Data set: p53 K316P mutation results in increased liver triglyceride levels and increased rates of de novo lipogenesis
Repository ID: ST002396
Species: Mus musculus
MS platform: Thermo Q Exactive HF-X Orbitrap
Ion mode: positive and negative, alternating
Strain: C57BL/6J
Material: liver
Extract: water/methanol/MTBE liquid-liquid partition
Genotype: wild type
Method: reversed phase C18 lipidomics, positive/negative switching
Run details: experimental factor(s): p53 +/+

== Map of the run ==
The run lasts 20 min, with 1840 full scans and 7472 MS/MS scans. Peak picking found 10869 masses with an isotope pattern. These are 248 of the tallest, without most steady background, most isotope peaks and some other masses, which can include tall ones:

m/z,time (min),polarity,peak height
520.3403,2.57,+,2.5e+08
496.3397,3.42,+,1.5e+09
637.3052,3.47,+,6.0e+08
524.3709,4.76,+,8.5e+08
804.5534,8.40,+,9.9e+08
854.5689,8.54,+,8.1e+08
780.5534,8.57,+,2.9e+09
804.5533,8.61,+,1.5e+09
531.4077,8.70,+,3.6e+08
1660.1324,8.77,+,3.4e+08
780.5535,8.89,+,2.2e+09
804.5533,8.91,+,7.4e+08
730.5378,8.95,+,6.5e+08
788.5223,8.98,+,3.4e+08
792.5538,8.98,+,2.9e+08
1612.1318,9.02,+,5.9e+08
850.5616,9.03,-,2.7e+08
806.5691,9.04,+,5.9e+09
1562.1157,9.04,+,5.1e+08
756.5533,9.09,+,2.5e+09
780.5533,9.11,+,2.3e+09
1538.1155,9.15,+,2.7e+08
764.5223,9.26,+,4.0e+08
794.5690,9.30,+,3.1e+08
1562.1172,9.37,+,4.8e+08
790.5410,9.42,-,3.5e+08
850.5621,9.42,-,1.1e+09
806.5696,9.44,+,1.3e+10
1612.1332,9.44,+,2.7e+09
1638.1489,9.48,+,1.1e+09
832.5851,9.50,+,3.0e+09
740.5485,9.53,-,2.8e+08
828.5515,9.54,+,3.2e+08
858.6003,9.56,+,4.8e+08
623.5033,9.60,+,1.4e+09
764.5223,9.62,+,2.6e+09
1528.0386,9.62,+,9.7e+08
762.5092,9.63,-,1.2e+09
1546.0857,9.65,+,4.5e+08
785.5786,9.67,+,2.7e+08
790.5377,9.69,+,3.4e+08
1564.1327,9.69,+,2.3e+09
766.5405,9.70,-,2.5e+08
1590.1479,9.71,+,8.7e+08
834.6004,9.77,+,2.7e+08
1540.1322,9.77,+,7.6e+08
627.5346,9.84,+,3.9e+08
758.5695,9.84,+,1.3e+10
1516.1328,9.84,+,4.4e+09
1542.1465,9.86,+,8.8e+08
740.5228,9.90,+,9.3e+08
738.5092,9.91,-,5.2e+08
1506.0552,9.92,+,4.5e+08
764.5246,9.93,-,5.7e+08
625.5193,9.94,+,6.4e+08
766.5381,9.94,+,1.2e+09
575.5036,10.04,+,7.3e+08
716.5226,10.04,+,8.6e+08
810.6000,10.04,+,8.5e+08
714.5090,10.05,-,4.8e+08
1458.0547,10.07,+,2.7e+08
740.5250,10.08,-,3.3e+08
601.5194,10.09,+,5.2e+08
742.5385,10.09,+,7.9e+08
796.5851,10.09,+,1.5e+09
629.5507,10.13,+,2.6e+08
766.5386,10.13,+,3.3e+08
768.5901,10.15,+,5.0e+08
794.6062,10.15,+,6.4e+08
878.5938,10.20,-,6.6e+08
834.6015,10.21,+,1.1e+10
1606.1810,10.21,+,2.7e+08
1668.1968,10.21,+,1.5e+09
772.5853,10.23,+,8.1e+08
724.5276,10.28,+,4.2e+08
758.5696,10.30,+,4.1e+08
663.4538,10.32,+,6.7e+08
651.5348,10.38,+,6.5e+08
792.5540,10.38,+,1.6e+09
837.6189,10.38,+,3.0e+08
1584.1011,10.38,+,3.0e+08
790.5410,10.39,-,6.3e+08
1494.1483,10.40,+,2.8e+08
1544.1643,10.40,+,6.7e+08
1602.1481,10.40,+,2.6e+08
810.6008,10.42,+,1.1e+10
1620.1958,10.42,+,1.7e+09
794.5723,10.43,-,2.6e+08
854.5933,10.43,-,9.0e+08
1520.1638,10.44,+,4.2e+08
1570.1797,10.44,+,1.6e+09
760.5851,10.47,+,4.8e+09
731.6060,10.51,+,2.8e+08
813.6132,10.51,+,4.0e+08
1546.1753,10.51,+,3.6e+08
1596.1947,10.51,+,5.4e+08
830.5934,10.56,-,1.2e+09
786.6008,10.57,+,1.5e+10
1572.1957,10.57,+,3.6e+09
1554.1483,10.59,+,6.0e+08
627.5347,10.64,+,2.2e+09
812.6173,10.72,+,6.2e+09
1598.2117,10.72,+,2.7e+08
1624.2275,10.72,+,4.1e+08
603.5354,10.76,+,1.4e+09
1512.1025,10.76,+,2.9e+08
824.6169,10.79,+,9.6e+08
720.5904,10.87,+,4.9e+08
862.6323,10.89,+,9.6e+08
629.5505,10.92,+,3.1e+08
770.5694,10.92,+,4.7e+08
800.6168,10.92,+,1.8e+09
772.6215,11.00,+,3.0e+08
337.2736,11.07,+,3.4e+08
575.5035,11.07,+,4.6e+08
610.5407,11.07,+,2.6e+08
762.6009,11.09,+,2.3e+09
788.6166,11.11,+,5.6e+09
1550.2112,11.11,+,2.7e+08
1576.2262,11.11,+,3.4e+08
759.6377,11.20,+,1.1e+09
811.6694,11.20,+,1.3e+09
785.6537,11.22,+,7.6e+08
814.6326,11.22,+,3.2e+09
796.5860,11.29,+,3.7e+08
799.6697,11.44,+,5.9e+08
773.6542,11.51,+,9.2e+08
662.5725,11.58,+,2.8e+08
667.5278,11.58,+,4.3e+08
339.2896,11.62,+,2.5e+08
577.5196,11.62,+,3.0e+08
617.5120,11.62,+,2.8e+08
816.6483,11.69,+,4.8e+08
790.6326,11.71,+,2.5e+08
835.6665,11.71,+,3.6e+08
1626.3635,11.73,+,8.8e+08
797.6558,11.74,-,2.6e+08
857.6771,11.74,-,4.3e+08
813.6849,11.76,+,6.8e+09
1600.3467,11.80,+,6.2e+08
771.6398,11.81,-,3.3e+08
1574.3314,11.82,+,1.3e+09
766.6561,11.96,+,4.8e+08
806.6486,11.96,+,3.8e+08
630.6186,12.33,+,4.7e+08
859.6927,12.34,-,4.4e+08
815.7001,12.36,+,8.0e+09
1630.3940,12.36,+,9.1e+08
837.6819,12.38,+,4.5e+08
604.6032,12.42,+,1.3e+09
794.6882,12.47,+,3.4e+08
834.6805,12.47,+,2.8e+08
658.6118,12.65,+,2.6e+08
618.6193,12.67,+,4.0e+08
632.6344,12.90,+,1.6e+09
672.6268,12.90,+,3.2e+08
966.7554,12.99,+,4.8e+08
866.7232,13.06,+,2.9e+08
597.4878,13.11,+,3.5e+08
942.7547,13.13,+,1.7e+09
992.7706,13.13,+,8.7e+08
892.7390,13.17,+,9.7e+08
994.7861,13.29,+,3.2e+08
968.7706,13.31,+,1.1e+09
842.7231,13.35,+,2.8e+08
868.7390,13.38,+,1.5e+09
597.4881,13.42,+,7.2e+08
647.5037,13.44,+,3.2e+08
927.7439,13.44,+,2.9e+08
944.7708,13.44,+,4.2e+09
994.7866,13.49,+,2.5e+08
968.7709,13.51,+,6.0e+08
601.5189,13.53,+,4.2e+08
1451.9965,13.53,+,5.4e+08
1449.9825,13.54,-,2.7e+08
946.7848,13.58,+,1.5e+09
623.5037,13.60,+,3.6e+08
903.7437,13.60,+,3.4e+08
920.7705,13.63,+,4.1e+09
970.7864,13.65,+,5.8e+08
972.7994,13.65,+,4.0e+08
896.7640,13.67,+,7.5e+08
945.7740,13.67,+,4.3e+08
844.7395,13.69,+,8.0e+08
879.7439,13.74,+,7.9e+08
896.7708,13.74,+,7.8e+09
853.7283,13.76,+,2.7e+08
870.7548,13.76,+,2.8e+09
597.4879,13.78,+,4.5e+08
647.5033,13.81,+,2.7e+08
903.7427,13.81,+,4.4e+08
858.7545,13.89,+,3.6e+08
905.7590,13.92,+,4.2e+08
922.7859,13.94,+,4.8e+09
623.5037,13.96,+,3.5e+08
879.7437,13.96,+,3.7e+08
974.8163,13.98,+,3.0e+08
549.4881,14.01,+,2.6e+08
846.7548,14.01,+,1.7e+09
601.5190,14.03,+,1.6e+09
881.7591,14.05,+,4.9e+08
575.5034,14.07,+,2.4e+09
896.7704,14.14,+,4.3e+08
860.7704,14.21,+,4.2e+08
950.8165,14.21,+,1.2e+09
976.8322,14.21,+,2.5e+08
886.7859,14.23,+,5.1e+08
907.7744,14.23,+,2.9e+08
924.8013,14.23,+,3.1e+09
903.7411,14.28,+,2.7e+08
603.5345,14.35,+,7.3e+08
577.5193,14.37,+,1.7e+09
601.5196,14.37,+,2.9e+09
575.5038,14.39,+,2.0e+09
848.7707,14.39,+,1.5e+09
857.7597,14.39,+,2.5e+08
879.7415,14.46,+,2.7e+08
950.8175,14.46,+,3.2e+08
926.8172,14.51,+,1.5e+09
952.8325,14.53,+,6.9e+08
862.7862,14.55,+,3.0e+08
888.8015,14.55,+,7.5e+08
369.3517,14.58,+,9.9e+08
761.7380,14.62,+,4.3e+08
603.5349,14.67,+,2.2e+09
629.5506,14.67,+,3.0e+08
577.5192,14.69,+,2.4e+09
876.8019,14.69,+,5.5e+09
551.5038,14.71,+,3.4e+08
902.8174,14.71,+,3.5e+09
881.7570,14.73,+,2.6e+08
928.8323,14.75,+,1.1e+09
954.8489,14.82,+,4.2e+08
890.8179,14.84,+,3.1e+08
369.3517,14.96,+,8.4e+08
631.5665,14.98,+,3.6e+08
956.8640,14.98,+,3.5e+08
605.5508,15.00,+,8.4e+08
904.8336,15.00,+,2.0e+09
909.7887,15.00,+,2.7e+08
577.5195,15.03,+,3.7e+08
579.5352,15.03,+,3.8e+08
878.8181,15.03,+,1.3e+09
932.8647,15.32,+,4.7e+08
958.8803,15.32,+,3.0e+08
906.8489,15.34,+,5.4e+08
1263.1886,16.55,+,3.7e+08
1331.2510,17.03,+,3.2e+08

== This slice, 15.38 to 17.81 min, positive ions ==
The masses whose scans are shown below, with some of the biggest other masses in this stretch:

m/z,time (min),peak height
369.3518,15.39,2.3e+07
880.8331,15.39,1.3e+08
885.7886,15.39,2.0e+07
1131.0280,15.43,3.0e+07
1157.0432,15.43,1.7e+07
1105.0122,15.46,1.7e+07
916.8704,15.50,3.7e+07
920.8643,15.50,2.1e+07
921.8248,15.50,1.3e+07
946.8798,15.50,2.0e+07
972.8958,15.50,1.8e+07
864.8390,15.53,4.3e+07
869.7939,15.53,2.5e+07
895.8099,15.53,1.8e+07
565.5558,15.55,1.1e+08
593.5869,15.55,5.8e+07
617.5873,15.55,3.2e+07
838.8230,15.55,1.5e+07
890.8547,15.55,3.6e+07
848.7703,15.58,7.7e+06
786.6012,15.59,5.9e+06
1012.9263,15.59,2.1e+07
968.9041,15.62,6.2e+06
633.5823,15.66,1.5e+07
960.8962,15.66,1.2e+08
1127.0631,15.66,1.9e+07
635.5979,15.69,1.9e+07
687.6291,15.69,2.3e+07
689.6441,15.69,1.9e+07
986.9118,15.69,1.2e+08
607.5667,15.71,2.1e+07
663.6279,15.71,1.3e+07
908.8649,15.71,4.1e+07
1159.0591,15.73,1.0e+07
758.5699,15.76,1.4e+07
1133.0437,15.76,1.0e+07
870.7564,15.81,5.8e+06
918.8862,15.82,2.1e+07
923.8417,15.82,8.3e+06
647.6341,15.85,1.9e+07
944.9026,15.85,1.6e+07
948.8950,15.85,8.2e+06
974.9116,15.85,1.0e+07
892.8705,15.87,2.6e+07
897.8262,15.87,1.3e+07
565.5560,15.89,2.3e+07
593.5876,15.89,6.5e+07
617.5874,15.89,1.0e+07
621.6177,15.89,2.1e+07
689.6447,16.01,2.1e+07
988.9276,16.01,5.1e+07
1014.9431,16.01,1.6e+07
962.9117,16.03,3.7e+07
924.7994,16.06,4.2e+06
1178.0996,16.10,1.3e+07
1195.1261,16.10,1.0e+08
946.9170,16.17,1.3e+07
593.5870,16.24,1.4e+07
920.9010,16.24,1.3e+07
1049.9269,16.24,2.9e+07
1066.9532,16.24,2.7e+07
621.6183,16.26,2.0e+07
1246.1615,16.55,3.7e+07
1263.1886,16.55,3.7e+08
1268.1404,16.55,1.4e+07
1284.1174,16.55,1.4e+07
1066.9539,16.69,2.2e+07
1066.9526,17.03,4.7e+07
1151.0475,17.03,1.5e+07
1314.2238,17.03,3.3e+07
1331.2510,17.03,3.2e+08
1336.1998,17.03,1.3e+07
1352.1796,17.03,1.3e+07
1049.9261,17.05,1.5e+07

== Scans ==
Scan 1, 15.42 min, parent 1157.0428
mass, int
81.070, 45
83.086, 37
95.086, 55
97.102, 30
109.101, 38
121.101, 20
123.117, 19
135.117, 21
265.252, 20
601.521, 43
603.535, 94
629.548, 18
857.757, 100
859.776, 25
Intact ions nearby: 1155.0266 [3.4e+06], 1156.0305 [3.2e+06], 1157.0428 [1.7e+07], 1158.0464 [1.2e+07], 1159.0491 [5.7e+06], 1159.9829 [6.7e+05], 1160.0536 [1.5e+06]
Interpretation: Ion C73H138NO8+, likely [M+NH4]+ of C73H134O8; structure open. (p = 0.79).
Fragment ions: 81.070 C6H9+; 83.086 C6H11+; 95.086 C7H11+; 97.102 C7H13+; 109.101 C8H13+; 121.101 C9H13+; 123.117 C9H15+; 135.117 C10H15+; 859.776 C55H103O6+

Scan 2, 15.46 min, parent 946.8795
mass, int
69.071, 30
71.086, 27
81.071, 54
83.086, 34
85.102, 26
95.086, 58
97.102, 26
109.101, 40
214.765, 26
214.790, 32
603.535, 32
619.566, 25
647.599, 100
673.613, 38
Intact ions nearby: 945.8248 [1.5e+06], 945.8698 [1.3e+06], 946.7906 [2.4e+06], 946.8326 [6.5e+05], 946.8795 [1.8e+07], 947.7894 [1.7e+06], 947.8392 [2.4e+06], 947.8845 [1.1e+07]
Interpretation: Composition C60H116NO6+; not identified further. (p = 0.99). Likely class: Glycerolipids.
Fragment ions: 69.071 C5H9+; 71.086 C5H11+; 81.071 C6H9+; 83.086 C6H11+; 85.102 C6H13+; 95.086 C7H11+; 97.102 C7H13+; 109.101 C8H13+; 603.535 C39H71O4+; 619.566 C40H75O4+; 647.599 C42H79O4+; 673.613 C44H81O4+

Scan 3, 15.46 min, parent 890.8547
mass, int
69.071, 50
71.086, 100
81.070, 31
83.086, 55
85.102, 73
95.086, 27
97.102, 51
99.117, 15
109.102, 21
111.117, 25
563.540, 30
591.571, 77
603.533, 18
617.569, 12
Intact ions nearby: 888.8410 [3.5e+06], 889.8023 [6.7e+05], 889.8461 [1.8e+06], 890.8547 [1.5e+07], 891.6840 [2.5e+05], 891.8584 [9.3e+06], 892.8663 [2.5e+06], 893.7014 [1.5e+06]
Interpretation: Best ion formula, uncertain: C57H112NO5+.
Fragment ions: 69.071 C5H9+; 71.086 C5H11+; 81.070 C6H9+; 83.086 C6H11+; 85.102 C6H13+; 95.086 C7H11+; 97.102 C7H13+; 99.117 C7H15+; 109.102 C8H13+; 111.117 C8H15+; 563.540 C37H71O3+; 591.571 C39H75O3+

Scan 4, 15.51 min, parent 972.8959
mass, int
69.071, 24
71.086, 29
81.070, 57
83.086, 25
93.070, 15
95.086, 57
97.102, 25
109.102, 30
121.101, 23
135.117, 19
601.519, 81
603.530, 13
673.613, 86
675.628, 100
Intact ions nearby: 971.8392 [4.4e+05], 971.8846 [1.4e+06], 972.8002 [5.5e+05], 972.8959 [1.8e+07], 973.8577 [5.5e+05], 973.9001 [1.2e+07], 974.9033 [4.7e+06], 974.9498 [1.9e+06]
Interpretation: [M+NH4]+ of TG 59:3, C62H114O6 (rule-based lipid annotation). Sum composition; the individual chains are not resolved.
Fragment ions: 69.071 C5H9+; 71.086 C5H11+; 81.070 C6H9+; 83.086 C6H11+; 93.070 C7H9+; 95.086 C7H11+; 97.102 C7H13+; 109.102 C8H13+; 121.101 C9H13+; 135.117 C10H15+; 673.613 C44H81O4+

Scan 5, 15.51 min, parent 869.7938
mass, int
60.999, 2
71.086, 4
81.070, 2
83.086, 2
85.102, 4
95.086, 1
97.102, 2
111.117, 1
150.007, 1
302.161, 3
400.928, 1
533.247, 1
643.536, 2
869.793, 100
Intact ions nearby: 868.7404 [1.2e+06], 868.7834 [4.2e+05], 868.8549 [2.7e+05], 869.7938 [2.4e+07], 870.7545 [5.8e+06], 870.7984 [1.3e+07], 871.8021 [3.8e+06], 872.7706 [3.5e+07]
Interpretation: Best ion formula, uncertain: C55H106NaO5+.
Fragment ions: 71.086 C5H11+; 81.070 C6H9+; 83.086 C6H11+; 85.102 C6H13+; 95.086 C7H11+; 97.102 C7H13+; 111.117 C8H15+; 869.793 precursor

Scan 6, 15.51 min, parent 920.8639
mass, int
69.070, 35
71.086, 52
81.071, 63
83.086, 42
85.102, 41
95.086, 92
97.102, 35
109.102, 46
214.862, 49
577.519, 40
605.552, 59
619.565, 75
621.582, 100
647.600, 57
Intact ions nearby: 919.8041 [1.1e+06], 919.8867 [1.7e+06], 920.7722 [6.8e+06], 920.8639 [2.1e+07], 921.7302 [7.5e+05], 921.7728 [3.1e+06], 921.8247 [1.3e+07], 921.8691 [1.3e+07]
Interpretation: Lipid: TG 55:1 (C58H110O6, [M+NH4]+).
Fragment ions: 69.070 C5H9+; 71.086 C5H11+; 81.071 C6H9+; 83.086 C6H11+; 85.102 C6H13+; 95.086 C7H11+; 97.102 C7H13+; 109.102 C8H13+; 577.519 C37H69O4+; 605.552 C39H73O4+; 621.582 C40H77O4+; 647.600 C42H79O4+

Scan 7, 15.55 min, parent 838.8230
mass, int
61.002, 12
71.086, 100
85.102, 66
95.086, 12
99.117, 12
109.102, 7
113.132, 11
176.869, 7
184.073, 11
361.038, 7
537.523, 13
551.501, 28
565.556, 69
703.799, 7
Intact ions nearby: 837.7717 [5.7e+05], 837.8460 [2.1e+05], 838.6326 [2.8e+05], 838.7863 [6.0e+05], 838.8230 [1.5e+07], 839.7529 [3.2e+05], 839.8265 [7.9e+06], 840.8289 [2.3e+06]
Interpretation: Best ion formula, uncertain: C53H108NO5+.
Fragment ions: 71.086 C5H11+; 85.102 C6H13+; 95.086 C7H11+; 99.117 C7H15+; 109.102 C8H13+; 113.132 C8H17+; 565.556 C37H73O3+

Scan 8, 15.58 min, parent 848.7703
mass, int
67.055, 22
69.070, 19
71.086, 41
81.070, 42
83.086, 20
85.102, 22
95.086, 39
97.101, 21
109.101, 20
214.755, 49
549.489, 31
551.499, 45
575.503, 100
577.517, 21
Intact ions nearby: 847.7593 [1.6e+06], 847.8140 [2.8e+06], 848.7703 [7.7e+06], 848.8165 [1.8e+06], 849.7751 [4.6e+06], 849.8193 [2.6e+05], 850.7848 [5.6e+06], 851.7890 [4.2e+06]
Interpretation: Ion C53H102NO6+, likely [M+NH4]+ of C53H98O6; structure open. (p = 0.98). Likely class: Glycerolipids.
Fragment ions: 67.055 C5H7+; 69.070 C5H9+; 71.086 C5H11+; 81.070 C6H9+; 83.086 C6H11+; 85.102 C6H13+; 95.086 C7H11+; 97.101 C7H13+; 109.101 C8H13+; 549.489 C35H65O4+; 575.503 C37H67O4+

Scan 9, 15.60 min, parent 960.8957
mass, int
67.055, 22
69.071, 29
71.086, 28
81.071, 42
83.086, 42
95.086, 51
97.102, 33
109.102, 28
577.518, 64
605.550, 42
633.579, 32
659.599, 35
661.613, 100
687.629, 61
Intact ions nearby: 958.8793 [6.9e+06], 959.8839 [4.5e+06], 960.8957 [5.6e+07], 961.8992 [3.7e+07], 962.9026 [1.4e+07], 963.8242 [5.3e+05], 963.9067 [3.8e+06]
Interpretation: [M+NH4]+ of TG 58:2, C61H114O6 (rule-based lipid annotation).
Fragment ions: 67.055 C5H7+; 69.071 C5H9+; 71.086 C5H11+; 81.071 C6H9+; 83.086 C6H11+; 95.086 C7H11+; 97.102 C7H13+; 109.102 C8H13+; 605.550 C39H73O4+; 659.599 C43H79O4+; 661.613 C43H81O4+; 687.629 C45H83O4+

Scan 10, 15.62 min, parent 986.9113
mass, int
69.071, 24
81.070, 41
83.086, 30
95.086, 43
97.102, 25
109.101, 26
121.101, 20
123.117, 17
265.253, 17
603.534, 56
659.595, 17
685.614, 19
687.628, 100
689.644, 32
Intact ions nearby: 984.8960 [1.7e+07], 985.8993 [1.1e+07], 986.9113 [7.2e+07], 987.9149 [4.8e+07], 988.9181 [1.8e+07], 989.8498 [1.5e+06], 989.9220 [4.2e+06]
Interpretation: Level 3: TG 60:3 | C63H116O6 | [M+NH4]+.
Fragment ions: 69.071 C5H9+; 81.070 C6H9+; 83.086 C6H11+; 95.086 C7H11+; 97.102 C7H13+; 109.101 C8H13+; 121.101 C9H13+; 123.117 C9H15+; 265.253 C18H33O+; 685.614 C45H81O4+

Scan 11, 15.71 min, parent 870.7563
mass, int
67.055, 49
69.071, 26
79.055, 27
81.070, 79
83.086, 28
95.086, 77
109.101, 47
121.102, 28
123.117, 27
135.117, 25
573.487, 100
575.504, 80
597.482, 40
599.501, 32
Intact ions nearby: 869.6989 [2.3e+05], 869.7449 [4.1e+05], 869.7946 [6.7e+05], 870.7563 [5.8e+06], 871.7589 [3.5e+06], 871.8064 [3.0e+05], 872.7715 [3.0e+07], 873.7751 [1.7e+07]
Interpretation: Composition C55H100NO6+; not identified further. (p = 1.00).
Fragment ions: 67.055 C5H7+; 69.071 C5H9+; 79.055 C6H7+; 81.070 C6H9+; 83.086 C6H11+; 95.086 C7H11+; 109.101 C8H13+; 121.102 C9H13+; 123.117 C9H15+; 135.117 C10H15+; 575.504 C37H67O4+

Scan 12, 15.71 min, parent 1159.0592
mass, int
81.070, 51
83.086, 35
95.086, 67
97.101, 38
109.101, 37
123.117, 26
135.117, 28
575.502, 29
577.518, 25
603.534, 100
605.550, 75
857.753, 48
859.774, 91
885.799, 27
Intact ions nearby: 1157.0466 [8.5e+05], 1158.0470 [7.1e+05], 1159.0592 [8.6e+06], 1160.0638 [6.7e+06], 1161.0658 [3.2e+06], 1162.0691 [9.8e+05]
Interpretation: Composition C73H140NO8+; not identified further. (p = 0.92). Likely class: Glycerolipids.
Fragment ions: 81.070 C6H9+; 83.086 C6H11+; 95.086 C7H11+; 97.101 C7H13+; 109.101 C8H13+; 123.117 C9H15+; 135.117 C10H15+; 857.753 C54H99NO6+•

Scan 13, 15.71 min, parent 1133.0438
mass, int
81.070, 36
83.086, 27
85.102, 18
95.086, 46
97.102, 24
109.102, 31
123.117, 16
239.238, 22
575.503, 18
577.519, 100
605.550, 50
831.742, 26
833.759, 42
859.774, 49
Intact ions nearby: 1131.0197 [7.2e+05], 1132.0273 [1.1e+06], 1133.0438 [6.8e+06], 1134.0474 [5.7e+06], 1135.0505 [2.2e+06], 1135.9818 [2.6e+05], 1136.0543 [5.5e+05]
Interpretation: Best ion formula, uncertain: C71H138NO8+. (p = 0.55). Likely class: Glycerolipids.
Fragment ions: 81.070 C6H9+; 83.086 C6H11+; 85.102 C6H13+; 95.086 C7H11+; 97.102 C7H13+; 109.102 C8H13+; 123.117 C9H15+; 239.238 C16H31O+; 833.759 C53H101O6+
Structure candidates for C71H134O8 [M+NH4]+, most likely first: CCCCCCCCC=CCCCCCCCC(=O)OCC(COC(=O)CCCCCCCCCCCCCCC)OC(=O)CCCCCCCCCCC(CCCCCC)OC(=O)CCCCCCCCCCCCCCC: 0.15; CCCCCCCCC=CCCCCCCCC(=O)OCC(COC(=O)CCCCCCCCCCCCCCCCC)OC(=O)CCCCCCCCC(CCCCCC)OC(=O)CCCCCCCCCCCCCCC: 0.07; CCCCCCCCC=CCCCCCCCC(=O)OCC(COC(=O)CCCCCCCCCCCCCCC)OC(=O)CCCCCCCC(CCCCCCCCC)OC(=O)CCCCCCCCCCCCCCC: 0.04; not listed: 0.74

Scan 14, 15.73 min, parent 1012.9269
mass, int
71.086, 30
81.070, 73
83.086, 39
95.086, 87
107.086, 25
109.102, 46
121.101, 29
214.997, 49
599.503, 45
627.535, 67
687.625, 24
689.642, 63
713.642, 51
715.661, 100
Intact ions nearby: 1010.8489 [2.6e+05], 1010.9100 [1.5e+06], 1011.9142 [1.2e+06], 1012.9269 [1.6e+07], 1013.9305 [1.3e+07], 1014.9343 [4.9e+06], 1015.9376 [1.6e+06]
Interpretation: [M+NH4]+ of TG 62:4, C65H118O6 (rule-based lipid annotation). Sum composition; the individual chains are not resolved.
Fragment ions: 71.086 C5H11+; 81.070 C6H9+; 83.086 C6H11+; 95.086 C7H11+; 107.086 C8H11+; 109.102 C8H13+; 121.101 C9H13+; 599.503 C39H67O4+; 627.535 C41H71O4+; 715.661 C47H87O4+

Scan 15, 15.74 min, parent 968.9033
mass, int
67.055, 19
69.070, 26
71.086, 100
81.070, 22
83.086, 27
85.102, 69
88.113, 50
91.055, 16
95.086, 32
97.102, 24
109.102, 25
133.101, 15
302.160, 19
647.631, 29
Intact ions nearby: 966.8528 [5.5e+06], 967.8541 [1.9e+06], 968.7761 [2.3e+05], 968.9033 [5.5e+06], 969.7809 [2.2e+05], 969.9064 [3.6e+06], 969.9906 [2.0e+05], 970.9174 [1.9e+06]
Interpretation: By mass alone: 109.102 C8H13+, 97.102 C7H13+, 95.086 C7H11+, 91.055 C7H7+, 88.113 C5H14N+, 85.102 C6H13+, 83.086 C6H11+, 81.070 C6H9+, 71.086 C5H11+, 69.070 C5H9+, 67.055 C5H7+. No confident formula. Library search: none.

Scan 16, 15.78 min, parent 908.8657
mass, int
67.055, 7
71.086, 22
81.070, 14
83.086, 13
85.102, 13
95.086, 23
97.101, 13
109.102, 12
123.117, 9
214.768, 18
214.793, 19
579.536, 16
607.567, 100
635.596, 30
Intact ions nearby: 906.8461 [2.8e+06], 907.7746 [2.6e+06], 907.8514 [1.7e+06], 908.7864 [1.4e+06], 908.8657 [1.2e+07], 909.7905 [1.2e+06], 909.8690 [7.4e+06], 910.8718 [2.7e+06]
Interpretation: [M+NH4]+ of TG 54:0, C57H110O6 (rule-based lipid annotation).
Fragment ions: 67.055 C5H7+; 71.086 C5H11+; 81.070 C6H9+; 83.086 C6H11+; 85.102 C6H13+; 95.086 C7H11+; 97.101 C7H13+; 109.102 C8H13+; 123.117 C9H15+; 579.536 C37H71O4+; 607.567 C39H75O4+

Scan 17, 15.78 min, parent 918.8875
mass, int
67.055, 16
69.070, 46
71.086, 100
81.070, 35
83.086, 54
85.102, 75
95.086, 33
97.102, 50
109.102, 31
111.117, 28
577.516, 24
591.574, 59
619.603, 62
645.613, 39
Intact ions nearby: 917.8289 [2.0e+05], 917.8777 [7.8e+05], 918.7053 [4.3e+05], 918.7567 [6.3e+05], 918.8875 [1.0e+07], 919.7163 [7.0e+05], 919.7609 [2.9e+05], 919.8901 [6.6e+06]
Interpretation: Ion C59H116NO5+, likely [M+NH4]+ of C59H112O5; structure open. (p = 0.72).
Fragment ions: 67.055 C5H7+; 69.070 C5H9+; 71.086 C5H11+; 81.070 C6H9+; 83.086 C6H11+; 85.102 C6H13+; 95.086 C7H11+; 97.102 C7H13+; 109.102 C8H13+; 111.117 C8H15+; 591.574 C39H75O3+; 619.603 C41H79O3+

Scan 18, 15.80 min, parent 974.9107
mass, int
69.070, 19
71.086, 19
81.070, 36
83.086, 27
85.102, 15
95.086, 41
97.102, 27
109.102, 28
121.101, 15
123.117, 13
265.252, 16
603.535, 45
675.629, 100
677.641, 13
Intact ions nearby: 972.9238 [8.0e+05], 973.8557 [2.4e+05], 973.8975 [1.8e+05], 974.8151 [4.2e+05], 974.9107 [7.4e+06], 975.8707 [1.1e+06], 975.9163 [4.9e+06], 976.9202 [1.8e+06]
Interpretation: Level 3: TG 59:2 | C62H116O6 | [M+NH4]+.
Fragment ions: 69.070 C5H9+; 71.086 C5H11+; 81.070 C6H9+; 83.086 C6H11+; 85.102 C6H13+; 95.086 C7H11+; 97.102 C7H13+; 109.102 C8H13+; 121.101 C9H13+; 123.117 C9H15+; 603.535 C39H71O4+; 675.629 C44H83O4+

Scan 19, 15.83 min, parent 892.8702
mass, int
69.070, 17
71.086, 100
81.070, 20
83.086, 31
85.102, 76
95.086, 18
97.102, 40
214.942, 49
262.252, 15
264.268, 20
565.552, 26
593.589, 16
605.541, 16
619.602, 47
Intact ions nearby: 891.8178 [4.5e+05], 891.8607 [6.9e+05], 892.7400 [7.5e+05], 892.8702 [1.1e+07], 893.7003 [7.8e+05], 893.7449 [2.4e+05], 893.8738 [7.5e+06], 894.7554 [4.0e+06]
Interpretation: Best ion formula, uncertain: C57H114NO5+.
Fragment ions: 69.070 C5H9+; 71.086 C5H11+; 81.070 C6H9+; 83.086 C6H11+; 85.102 C6H13+; 95.086 C7H11+; 97.102 C7H13+; 593.589 C39H77O3+

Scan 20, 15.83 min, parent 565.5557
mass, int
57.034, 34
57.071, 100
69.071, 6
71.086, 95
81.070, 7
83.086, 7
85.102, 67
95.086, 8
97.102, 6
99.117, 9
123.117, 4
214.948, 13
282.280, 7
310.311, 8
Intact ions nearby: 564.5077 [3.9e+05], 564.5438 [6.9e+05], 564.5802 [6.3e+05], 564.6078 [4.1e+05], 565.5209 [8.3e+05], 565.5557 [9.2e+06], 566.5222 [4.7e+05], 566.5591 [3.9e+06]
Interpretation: Tentative formulas, best first: C37H73O3+, score 0.89. Top candidate: [M+H]+ of C37H72O3. If C37H73O3+: fragments: 123.117 C9H15+, 99.117 C7H15+, 97.102 C7H13+, 95.086 C7H11+, 85.102 C6H13+, 83.086 C6H11+, 81.070 C6H9+, 71.086 C5H11+, 69.071 C5H9+, 57.071 C4H9+, 57.034 C3H5O+. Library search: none.

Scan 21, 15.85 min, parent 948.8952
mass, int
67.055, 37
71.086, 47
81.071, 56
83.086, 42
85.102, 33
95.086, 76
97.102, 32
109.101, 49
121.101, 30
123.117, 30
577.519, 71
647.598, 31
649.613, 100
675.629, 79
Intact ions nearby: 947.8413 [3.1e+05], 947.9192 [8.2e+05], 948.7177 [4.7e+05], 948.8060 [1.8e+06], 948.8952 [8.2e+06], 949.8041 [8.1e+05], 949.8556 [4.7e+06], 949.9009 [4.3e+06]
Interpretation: Level 3: TG 57:1 | C60H114O6 | [M+NH4]+.
Fragment ions: 67.055 C5H7+; 71.086 C5H11+; 81.071 C6H9+; 83.086 C6H11+; 85.102 C6H13+; 95.086 C7H11+; 97.102 C7H13+; 109.101 C8H13+; 121.101 C9H13+; 123.117 C9H15+; 577.519 C37H69O4+; 647.598 C42H79O4+; 649.613 C42H81O4+; 675.629 C44H83O4+

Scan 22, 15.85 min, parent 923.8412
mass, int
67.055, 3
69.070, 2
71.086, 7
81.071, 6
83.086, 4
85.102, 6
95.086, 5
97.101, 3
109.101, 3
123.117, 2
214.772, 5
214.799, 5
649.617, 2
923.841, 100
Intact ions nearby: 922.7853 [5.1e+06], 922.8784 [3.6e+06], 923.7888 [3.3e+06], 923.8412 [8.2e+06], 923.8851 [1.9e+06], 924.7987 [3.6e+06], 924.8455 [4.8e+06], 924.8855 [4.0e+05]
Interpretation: Comes out with scan 17, and together they fit one molecule, C59H112O5, as [M+NH4]+ there and [M+Na]+ here. The ion is then C59H112NaO5+.
Fragment ions: 67.055 C5H7+; 69.070 C5H9+; 71.086 C5H11+; 81.071 C6H9+; 83.086 C6H11+; 85.102 C6H13+; 95.086 C7H11+; 97.101 C7H13+; 109.101 C8H13+; 123.117 C9H15+; 649.617 C42H81O4+; 923.841 precursor

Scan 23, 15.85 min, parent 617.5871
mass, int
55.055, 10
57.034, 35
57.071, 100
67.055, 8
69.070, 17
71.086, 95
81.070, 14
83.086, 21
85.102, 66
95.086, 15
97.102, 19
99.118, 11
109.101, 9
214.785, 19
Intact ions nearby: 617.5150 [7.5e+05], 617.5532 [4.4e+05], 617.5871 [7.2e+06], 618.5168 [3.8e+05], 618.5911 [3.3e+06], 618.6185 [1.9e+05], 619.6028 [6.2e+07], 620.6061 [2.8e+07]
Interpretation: Best ion formula, uncertain: C41H77O3+. Another ion of the same compound would help confirm this. (p = 0.77).
Fragment ions: 55.055 C4H7+; 57.034 C3H5O+; 57.071 C4H9+; 67.055 C5H7+; 69.070 C5H9+; 71.086 C5H11+; 81.070 C6H9+; 83.086 C6H11+; 85.102 C6H13+; 95.086 C7H11+; 97.102 C7H13+; 99.118 C7H15+; 109.101 C8H13+

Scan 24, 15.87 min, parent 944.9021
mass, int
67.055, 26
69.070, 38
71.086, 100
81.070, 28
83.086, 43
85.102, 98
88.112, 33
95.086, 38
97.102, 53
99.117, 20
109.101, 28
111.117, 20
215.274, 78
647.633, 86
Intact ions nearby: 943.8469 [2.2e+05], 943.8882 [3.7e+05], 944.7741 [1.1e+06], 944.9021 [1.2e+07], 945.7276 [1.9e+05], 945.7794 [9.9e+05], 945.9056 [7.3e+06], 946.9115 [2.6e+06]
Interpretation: Best ion formula, uncertain: C61H118NO5+. (p = 0.76).
Fragment ions: 67.055 C5H7+; 69.070 C5H9+; 71.086 C5H11+; 81.070 C6H9+; 83.086 C6H11+; 85.102 C6H13+; 95.086 C7H11+; 97.102 C7H13+; 99.117 C7H15+; 109.101 C8H13+; 111.117 C8H15+

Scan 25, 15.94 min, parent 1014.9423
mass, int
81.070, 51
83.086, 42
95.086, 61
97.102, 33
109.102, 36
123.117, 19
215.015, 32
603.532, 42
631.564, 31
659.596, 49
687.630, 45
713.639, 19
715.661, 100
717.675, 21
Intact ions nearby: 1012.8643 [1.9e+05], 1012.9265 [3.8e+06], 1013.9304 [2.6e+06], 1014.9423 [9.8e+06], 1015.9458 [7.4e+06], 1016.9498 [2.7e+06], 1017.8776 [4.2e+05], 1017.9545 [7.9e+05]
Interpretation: triacylglycerol; TG 62:3; C65H120O6; [M+NH4]+.
Fragment ions: 81.070 C6H9+; 83.086 C6H11+; 95.086 C7H11+; 97.102 C7H13+; 109.102 C8H13+; 123.117 C9H15+; 687.630 C45H83O4+; 715.661 C47H87O4+; 717.675 C47H89O4+

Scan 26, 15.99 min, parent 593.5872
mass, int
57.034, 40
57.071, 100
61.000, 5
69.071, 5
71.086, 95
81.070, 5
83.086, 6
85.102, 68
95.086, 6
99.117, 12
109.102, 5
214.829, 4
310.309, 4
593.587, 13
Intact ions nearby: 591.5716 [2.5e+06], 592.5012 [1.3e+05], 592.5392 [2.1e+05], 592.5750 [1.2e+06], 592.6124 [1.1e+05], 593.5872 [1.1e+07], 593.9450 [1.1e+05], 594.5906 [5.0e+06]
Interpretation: Formula C39H76O3 ([M+H]+), rings plus double bonds: 2. No structure assigned.
Fragment ions: 57.034 C3H5O+; 57.071 C4H9+; 69.071 C5H9+; 71.086 C5H11+; 81.070 C6H9+; 83.086 C6H11+; 85.102 C6H13+; 95.086 C7H11+; 99.117 C7H15+; 109.102 C8H13+; 593.587 precursor

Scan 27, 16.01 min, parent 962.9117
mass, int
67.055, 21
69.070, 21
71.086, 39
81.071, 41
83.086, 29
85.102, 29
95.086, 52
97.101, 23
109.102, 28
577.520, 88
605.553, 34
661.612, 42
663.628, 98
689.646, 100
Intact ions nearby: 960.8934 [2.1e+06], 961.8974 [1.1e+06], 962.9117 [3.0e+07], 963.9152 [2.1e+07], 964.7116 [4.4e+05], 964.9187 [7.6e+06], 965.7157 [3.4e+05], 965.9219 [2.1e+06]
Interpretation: Level 3: TG 58:1 | C61H116O6 | [M+NH4]+.
Fragment ions: 67.055 C5H7+; 69.070 C5H9+; 71.086 C5H11+; 81.071 C6H9+; 83.086 C6H11+; 85.102 C6H13+; 95.086 C7H11+; 97.101 C7H13+; 109.102 C8H13+; 577.520 C37H69O4+; 605.553 C39H73O4+; 689.646 C45H85O4+

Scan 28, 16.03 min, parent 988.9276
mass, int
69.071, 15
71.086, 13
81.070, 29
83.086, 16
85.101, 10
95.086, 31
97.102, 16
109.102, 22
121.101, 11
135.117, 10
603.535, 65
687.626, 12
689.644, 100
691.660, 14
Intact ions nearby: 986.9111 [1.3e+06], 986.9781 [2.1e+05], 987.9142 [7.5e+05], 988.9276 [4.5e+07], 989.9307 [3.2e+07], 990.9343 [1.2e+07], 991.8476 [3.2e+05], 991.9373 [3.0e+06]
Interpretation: [M+NH4]+ of TG 60:2, C63H118O6 (rule-based lipid annotation).
Fragment ions: 69.071 C5H9+; 71.086 C5H11+; 81.070 C6H9+; 83.086 C6H11+; 85.101 C6H13+; 95.086 C7H11+; 97.102 C7H13+; 109.102 C8H13+; 121.101 C9H13+; 135.117 C10H15+; 603.535 C39H71O4+; 691.660 C45H87O4+

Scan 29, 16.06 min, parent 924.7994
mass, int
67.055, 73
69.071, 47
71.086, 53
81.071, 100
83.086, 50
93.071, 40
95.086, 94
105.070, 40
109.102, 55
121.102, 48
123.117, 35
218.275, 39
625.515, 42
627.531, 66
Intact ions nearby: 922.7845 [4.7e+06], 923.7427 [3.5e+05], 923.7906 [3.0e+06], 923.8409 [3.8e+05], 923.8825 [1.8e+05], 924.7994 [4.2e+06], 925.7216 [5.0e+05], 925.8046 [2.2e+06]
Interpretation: Best ion formula, uncertain: C59H106NO6+.
Fragment ions: 67.055 C5H7+; 69.071 C5H9+; 71.086 C5H11+; 81.071 C6H9+; 83.086 C6H11+; 93.071 C7H9+; 95.086 C7H11+; 105.070 C8H9+; 109.102 C8H13+; 121.102 C9H13+; 123.117 C9H15+

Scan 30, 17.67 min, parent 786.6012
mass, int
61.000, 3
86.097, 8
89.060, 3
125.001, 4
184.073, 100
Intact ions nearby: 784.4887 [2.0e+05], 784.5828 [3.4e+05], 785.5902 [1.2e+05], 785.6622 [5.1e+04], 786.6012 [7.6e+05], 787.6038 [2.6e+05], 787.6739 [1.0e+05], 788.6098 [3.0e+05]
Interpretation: Lipid: PC 36:2 (C44H84NO8P, [M+H]+).
Fragment ions: 86.097 C5H12N+; 184.073 C5H15NO4P+

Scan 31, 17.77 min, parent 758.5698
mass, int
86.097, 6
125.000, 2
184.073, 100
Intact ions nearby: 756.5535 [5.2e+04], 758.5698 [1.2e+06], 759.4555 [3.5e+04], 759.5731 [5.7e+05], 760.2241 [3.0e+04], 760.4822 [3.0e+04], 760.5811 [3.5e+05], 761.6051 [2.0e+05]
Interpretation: [M+H]+ of PC 34:2, C42H80NO8P (rule-based lipid annotation). Only the total of carbons and double bonds is known.
Fragment ions: 86.097 C5H12N+; 184.073 C5H15NO4P+

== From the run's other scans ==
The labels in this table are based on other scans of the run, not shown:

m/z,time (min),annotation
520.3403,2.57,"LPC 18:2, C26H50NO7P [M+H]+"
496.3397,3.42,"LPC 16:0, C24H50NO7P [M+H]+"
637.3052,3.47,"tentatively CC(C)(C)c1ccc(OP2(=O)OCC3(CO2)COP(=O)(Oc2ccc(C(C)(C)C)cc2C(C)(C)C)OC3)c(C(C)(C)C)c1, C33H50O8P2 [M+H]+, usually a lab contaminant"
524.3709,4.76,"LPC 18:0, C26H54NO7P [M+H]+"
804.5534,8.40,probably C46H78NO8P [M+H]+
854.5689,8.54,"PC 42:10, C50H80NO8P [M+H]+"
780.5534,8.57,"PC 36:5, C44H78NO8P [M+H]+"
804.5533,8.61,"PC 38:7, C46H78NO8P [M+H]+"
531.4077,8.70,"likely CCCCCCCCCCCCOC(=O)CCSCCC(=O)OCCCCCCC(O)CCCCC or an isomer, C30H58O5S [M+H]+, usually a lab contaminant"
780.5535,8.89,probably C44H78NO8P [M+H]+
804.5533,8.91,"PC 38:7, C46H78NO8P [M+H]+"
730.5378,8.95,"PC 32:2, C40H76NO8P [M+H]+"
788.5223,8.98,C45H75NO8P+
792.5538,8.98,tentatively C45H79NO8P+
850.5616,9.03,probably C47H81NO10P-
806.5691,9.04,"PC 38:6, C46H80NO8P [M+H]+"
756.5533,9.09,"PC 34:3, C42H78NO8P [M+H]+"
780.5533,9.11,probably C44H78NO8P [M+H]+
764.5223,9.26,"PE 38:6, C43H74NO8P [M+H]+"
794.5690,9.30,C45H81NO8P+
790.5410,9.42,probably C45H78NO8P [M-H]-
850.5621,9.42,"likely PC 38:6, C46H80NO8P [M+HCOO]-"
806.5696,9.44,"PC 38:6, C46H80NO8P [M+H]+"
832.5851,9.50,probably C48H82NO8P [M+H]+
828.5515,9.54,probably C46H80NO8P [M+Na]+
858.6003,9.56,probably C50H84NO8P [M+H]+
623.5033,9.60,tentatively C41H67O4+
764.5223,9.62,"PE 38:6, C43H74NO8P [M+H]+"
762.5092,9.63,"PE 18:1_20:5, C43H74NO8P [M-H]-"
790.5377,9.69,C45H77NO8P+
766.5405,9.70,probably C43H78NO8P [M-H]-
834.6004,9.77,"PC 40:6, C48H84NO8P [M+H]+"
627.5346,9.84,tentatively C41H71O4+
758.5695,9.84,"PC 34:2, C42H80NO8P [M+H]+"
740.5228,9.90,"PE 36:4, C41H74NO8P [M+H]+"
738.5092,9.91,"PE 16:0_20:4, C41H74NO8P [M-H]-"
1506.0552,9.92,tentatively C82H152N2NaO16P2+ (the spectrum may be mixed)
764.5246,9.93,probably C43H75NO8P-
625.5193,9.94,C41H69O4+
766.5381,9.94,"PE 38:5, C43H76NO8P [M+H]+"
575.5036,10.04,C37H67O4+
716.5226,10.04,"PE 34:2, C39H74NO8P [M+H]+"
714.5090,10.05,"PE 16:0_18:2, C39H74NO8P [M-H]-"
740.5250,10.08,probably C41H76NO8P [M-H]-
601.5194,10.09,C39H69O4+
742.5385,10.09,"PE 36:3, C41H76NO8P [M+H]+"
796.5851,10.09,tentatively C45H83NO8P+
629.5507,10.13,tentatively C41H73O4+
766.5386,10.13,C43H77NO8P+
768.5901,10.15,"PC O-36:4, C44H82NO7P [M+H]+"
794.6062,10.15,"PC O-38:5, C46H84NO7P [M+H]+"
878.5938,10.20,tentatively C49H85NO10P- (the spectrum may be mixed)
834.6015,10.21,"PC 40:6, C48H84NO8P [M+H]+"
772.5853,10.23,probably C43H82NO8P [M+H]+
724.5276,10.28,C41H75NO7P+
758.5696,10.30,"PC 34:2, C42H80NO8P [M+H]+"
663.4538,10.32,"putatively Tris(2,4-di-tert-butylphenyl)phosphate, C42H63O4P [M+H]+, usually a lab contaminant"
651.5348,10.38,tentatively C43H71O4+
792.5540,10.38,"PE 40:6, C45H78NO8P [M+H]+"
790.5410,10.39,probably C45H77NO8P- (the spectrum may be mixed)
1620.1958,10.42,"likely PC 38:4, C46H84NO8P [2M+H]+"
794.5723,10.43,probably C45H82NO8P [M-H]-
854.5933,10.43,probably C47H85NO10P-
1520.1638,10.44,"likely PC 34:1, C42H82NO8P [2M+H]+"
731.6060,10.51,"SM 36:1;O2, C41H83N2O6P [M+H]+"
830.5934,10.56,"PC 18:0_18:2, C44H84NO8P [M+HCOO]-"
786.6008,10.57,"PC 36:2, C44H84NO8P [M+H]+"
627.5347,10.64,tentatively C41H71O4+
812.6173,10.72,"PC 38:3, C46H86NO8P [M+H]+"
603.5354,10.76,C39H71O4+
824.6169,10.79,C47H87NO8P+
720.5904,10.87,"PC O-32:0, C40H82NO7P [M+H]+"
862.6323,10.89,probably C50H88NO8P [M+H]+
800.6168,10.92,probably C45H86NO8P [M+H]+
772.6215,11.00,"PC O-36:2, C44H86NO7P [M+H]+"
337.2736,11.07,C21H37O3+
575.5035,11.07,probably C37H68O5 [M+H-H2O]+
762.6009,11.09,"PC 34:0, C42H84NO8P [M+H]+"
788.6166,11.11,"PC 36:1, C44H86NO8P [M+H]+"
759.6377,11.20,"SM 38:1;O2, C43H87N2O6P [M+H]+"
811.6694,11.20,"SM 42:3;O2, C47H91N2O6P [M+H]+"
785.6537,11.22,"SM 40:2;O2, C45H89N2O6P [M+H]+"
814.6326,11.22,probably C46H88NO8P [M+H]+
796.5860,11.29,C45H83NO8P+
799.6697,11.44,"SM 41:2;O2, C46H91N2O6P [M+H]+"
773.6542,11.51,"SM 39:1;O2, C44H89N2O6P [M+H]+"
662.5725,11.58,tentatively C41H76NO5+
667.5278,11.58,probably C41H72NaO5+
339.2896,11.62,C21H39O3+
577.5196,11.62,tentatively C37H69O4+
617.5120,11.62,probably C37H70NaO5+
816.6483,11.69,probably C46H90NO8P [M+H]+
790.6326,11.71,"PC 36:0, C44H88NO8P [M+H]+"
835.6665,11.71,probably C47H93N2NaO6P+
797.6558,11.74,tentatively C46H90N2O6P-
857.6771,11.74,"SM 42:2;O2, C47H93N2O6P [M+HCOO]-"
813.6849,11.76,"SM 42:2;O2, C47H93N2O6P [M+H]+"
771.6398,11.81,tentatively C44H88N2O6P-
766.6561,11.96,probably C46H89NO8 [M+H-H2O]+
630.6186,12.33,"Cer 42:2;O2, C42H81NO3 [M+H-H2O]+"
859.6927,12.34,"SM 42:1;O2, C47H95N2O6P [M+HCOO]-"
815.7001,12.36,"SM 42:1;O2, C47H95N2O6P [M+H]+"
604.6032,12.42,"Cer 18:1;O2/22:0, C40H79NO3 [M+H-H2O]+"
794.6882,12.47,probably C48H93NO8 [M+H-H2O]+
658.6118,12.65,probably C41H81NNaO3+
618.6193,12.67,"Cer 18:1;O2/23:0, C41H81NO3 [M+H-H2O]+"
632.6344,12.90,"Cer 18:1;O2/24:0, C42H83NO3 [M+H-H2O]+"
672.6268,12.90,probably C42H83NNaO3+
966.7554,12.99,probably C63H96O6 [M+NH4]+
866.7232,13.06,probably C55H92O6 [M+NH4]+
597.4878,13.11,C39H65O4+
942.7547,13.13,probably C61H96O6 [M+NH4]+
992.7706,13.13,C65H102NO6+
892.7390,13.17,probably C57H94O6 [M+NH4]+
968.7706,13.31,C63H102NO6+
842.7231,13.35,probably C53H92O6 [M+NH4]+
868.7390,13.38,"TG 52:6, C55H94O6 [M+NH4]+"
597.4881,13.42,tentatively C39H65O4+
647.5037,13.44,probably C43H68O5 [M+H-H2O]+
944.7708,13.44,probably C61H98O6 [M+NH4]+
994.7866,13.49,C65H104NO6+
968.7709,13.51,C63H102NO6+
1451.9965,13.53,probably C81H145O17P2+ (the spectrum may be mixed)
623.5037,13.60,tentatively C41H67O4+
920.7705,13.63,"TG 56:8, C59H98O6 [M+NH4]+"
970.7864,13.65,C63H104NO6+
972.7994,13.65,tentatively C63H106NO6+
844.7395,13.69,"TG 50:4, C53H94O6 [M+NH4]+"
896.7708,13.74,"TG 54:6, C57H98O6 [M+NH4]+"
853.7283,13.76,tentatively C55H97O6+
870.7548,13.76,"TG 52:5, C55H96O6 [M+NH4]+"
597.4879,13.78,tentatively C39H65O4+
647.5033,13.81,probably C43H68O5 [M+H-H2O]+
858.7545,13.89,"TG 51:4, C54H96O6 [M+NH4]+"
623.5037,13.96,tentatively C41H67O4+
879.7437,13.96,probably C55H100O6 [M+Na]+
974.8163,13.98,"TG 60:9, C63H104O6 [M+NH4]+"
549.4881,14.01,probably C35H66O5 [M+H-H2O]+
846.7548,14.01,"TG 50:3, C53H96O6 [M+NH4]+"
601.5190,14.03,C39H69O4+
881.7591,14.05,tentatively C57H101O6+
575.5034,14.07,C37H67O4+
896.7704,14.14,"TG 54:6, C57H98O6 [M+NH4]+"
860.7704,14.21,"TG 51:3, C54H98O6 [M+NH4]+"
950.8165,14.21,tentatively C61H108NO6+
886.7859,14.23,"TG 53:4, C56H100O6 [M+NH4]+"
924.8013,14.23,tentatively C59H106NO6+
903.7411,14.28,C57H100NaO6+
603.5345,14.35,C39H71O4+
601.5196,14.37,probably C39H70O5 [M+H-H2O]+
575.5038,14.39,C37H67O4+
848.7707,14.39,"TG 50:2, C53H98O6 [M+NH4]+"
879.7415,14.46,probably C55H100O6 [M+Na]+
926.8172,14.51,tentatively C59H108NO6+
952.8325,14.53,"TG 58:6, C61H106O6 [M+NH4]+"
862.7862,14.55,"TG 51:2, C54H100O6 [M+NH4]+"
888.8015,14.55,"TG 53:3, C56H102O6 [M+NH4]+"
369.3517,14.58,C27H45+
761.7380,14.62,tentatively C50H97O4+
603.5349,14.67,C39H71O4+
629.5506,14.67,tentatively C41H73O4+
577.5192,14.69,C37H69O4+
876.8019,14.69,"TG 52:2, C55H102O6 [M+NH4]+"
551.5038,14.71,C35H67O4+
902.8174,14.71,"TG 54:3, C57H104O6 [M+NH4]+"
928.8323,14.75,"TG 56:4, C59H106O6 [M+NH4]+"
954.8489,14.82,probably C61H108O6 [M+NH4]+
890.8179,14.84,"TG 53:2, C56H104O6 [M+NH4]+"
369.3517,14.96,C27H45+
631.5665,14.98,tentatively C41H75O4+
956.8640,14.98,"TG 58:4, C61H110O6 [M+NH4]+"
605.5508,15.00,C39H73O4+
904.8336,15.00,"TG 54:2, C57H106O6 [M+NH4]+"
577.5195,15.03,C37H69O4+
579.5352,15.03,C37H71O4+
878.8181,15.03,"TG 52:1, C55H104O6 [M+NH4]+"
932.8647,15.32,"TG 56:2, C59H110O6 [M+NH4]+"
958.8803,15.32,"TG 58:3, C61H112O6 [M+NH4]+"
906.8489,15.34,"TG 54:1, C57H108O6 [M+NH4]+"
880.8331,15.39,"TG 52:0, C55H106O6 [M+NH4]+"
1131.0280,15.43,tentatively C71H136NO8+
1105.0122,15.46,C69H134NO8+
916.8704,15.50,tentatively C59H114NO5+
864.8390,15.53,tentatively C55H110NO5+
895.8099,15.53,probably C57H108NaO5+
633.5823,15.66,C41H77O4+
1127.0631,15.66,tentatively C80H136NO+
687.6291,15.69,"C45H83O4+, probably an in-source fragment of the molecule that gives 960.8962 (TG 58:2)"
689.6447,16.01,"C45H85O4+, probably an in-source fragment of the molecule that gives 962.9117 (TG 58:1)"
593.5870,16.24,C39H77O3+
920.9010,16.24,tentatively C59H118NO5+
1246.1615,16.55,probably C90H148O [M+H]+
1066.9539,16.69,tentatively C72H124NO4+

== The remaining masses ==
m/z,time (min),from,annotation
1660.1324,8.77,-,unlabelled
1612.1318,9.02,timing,probably [2M+H]+ of the molecule that gives 806.5691 (PC 38:6)
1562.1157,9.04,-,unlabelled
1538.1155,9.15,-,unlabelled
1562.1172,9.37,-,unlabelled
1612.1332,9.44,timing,probably [2M+H]+ of the molecule that gives 806.5696 (PC 38:6)
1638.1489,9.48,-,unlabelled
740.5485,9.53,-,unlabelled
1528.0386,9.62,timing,probably [2M+H]+ of the molecule that gives 764.5223 (PE 38:6)
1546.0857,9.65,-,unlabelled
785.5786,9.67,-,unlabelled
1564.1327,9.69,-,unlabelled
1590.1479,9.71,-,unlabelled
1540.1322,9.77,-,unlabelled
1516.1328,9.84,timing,probably [2M+H]+ of the molecule that gives 758.5695 (PC 34:2)
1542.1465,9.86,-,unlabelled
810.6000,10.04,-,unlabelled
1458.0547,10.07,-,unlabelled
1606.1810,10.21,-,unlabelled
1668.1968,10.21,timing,probably [2M+H]+ of the molecule that gives 834.6015 (PC 40:6)
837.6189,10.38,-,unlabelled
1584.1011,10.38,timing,probably [2M+H]+ of the molecule that gives 792.5540 (PE 40:6)
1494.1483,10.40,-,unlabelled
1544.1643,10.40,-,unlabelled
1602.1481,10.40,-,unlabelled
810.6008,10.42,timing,probably [M+H]+ of the molecule that gives 1620.1958 (likely PC 38:4)
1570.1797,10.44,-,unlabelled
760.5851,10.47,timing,probably [M+H]+ of the molecule that gives 1520.1638 (likely PC 34:1)
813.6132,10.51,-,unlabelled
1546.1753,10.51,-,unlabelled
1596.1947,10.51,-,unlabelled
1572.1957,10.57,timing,probably [2M+H]+ of the molecule that gives 786.6008 (PC 36:2)
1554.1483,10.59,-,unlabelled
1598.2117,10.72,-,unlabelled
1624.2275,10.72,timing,probably [2M+H]+ of the molecule that gives 812.6173 (PC 38:3)
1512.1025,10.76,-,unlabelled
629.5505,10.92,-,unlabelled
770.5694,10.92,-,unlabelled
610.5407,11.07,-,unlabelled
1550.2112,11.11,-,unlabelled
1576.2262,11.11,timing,probably [2M+H]+ of the molecule that gives 788.6166 (PC 36:1)
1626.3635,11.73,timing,probably [2M+H]+ of the molecule that gives 813.6849 (SM 42:2;O2)
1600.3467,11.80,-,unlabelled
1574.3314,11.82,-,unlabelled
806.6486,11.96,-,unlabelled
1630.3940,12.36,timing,probably [2M+H]+ of the molecule that gives 815.7001 (SM 42:1;O2)
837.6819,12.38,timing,probably [M+Na]+ of the molecule that gives 815.7001 (SM 42:1;O2)
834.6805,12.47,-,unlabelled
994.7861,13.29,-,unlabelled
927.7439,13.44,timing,probably [M+H]+ of the molecule that gives 944.7708 (C61H98O6)
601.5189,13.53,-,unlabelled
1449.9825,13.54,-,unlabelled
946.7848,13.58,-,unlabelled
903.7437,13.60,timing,probably [M+H]+ of the molecule that gives 920.7705 (TG 56:8)
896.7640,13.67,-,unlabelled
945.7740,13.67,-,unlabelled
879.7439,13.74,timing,probably [M+H]+ of the molecule that gives 896.7708 (TG 54:6)
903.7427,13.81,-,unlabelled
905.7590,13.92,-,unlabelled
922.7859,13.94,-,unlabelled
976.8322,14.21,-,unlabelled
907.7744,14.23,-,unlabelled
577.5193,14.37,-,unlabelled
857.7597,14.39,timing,probably [M+H]+ of the molecule that gives 879.7415 (C55H100O6)
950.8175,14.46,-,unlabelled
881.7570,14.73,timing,probably [M+Na]+ of the molecule that gives 876.8019 (TG 52:2)
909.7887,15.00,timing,probably [M+Na]+ of the molecule that gives 904.8336 (TG 54:2)
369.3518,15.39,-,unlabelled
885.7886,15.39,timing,probably [M+Na]+ of the molecule that gives 880.8331 (TG 52:0)
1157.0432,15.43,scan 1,probably C73H134O8 [M+NH4]+
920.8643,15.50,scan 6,"TG 55:1, C58H110O6 [M+NH4]+"
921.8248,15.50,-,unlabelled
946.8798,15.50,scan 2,C60H116NO6+
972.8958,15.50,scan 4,"TG 59:3, C62H114O6 [M+NH4]+"
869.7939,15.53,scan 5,tentatively C55H106NaO5+
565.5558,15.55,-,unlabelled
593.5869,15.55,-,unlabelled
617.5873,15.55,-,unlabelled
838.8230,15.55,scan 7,tentatively C53H108NO5+
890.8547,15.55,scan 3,tentatively C57H112NO5+
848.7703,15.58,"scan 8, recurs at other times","probably C53H98O6 [M+NH4]+ (perhaps background, or a peak's tail)"
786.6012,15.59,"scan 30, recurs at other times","PC 36:2, C44H84NO8P [M+H]+ (perhaps background, or a peak's tail)"
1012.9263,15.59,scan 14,"TG 62:4, C65H118O6 [M+NH4]+"
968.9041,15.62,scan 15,unlabelled
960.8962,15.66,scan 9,"TG 58:2, C61H114O6 [M+NH4]+"
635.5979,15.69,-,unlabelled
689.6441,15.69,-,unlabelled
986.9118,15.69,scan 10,"TG 60:3, C63H116O6 [M+NH4]+"
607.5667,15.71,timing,probably an in-source fragment of the molecule that gives 908.8649 (TG 54:0)
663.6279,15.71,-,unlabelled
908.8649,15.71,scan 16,"TG 54:0, C57H110O6 [M+NH4]+"
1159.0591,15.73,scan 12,C73H140NO8+
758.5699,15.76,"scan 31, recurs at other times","PC 34:2, C42H80NO8P [M+H]+ (perhaps background, or a peak's tail)"
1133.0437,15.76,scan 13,tentatively C71H138NO8+
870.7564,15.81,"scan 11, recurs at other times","C55H100NO6+ (perhaps background, or a peak's tail)"
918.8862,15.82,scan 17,probably C59H112O5 [M+NH4]+
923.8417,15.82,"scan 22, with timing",probably [M+Na]+ of the molecule that gives 918.8862 (C59H112O5)
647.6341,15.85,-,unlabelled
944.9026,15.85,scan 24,tentatively C61H118NO5+
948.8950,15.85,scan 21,"TG 57:1, C60H114O6 [M+NH4]+"
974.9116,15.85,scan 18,"TG 59:2, C62H116O6 [M+NH4]+"
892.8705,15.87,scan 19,tentatively C57H114NO5+
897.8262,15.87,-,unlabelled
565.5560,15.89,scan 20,unlabelled
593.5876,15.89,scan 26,probably C39H76O3 [M+H]+
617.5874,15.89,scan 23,tentatively C41H77O3+
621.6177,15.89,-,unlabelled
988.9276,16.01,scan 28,"TG 60:2, C63H118O6 [M+NH4]+"
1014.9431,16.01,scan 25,"TG 62:3, C65H120O6 [M+NH4]+"
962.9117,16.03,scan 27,"TG 58:1, C61H116O6 [M+NH4]+"
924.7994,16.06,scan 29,tentatively C59H106NO6+
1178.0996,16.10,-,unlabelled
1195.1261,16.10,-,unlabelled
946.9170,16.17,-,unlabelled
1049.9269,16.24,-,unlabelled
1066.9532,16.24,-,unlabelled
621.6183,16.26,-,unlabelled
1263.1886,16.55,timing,probably [M+NH4]+ of the molecule that gives 1246.1615 (C90H148O)
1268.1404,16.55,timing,probably [M+Na]+ of the molecule that gives 1246.1615 (C90H148O)
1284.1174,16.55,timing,probably [M+K]+ of the molecule that gives 1246.1615 (C90H148O)
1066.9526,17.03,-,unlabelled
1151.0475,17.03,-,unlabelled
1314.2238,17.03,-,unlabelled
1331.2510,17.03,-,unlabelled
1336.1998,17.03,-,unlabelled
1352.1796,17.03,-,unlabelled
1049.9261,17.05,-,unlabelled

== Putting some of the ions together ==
- At 9.04 min, 2 masses probably come from one molecule, PC 38:6 (C46H80NO8P): 806.5691 [M+H]+ and 1612.1318 [2M+H]+.
- At 9.44 min, 2 masses probably come from one molecule, PC 38:6 (C46H80NO8P): 806.5696 [M+H]+ and 1612.1332 [2M+H]+.
- At 9.62 min, 2 masses probably come from one molecule, PE 38:6 (C43H74NO8P): 764.5223 [M+H]+ and 1528.0386 [2M+H]+.
- At 9.84 min, 2 masses probably come from one molecule, PC 34:2 (C42H80NO8P): 758.5695 [M+H]+ and 1516.1328 [2M+H]+.
- At 10.21 min, 2 masses probably come from one molecule, PC 40:6 (C48H84NO8P): 834.6015 [M+H]+ and 1668.1968 [2M+H]+.
- At 10.38 min, 2 masses probably come from one molecule, PE 40:6 (C45H78NO8P): 792.5540 [M+H]+ and 1584.1011 [2M+H]+.
- At 10.42 min, 2 masses probably come from one molecule, likely PC 38:4 (C46H84NO8P): 1620.1958 [2M+H]+ and 810.6008 [M+H]+.
- At 10.44 min, 2 masses probably come from one molecule, likely PC 34:1 (C42H82NO8P): 1520.1638 [2M+H]+ and 760.5851 [M+H]+.
- At 10.57 min, 2 masses probably come from one molecule, PC 36:2 (C44H84NO8P): 786.6008 [M+H]+ and 1572.1957 [2M+H]+.
- At 10.72 min, 2 masses probably come from one molecule, PC 38:3 (C46H86NO8P): 812.6173 [M+H]+ and 1624.2275 [2M+H]+.
- At 11.11 min, 2 masses probably come from one molecule, PC 36:1 (C44H86NO8P): 788.6166 [M+H]+ and 1576.2262 [2M+H]+.
- At 11.76 min, 2 masses probably come from one molecule, SM 42:2;O2 (C47H93N2O6P): 813.6849 [M+H]+ and 1626.3635 [2M+H]+.
- At 12.36 min, 3 masses probably come from one molecule, SM 42:1;O2 (C47H95N2O6P): 815.7001 [M+H]+, 837.6819 [M+Na]+ and 1630.3940 [2M+H]+.
- At 13.44 min, 2 masses probably come from one molecule, C61H98O6: 944.7708 [M+NH4]+ and 927.7439 [M+H]+.
- At 13.63 min, 2 masses probably come from one molecule, TG 56:8 (C59H98O6): 920.7705 [M+NH4]+ and 903.7437 [M+H]+.
- At 13.74 min, 2 masses probably come from one molecule, TG 54:6 (C57H98O6): 896.7708 [M+NH4]+ and 879.7439 [M+H]+.
- At 14.46 min, 2 masses probably come from one molecule, C55H100O6: 879.7415 [M+Na]+ and 857.7597 [M+H]+.
- At 14.69 min, 2 masses probably come from one molecule, TG 52:2 (C55H102O6): 876.8019 [M+NH4]+ and 881.7570 [M+Na]+.
- At 15.00 min, 2 masses probably come from one molecule, TG 54:2 (C57H106O6): 904.8336 [M+NH4]+ and 909.7887 [M+Na]+.
- At 15.39 min, 2 masses probably come from one molecule, TG 52:0 (C55H106O6): 880.8331 [M+NH4]+ and 885.7886 [M+Na]+.
- At 15.66 min, 2 masses probably come from one molecule, TG 58:2 (C61H114O6): 960.8962 [M+NH4]+ and 687.6291 fragment.
- At 15.71 min, 2 masses probably come from one molecule, TG 54:0 (C57H110O6): 908.8649 [M+NH4]+ and 607.5667 fragment.
- At 15.82 min, 2 masses probably come from one molecule, C59H112O5: 918.8862 [M+NH4]+ and 923.8417 [M+Na]+.
- At 16.03 min, 2 masses probably come from one molecule, TG 58:1 (C61H116O6): 962.9117 [M+NH4]+ and 689.6447 fragment.
- At 16.55 min, 4 masses probably come from one molecule, C90H148O: 1246.1615 [M+H]+, 1268.1404 [M+Na]+, 1263.1886 [M+NH4]+ and 1284.1174 [M+K]+.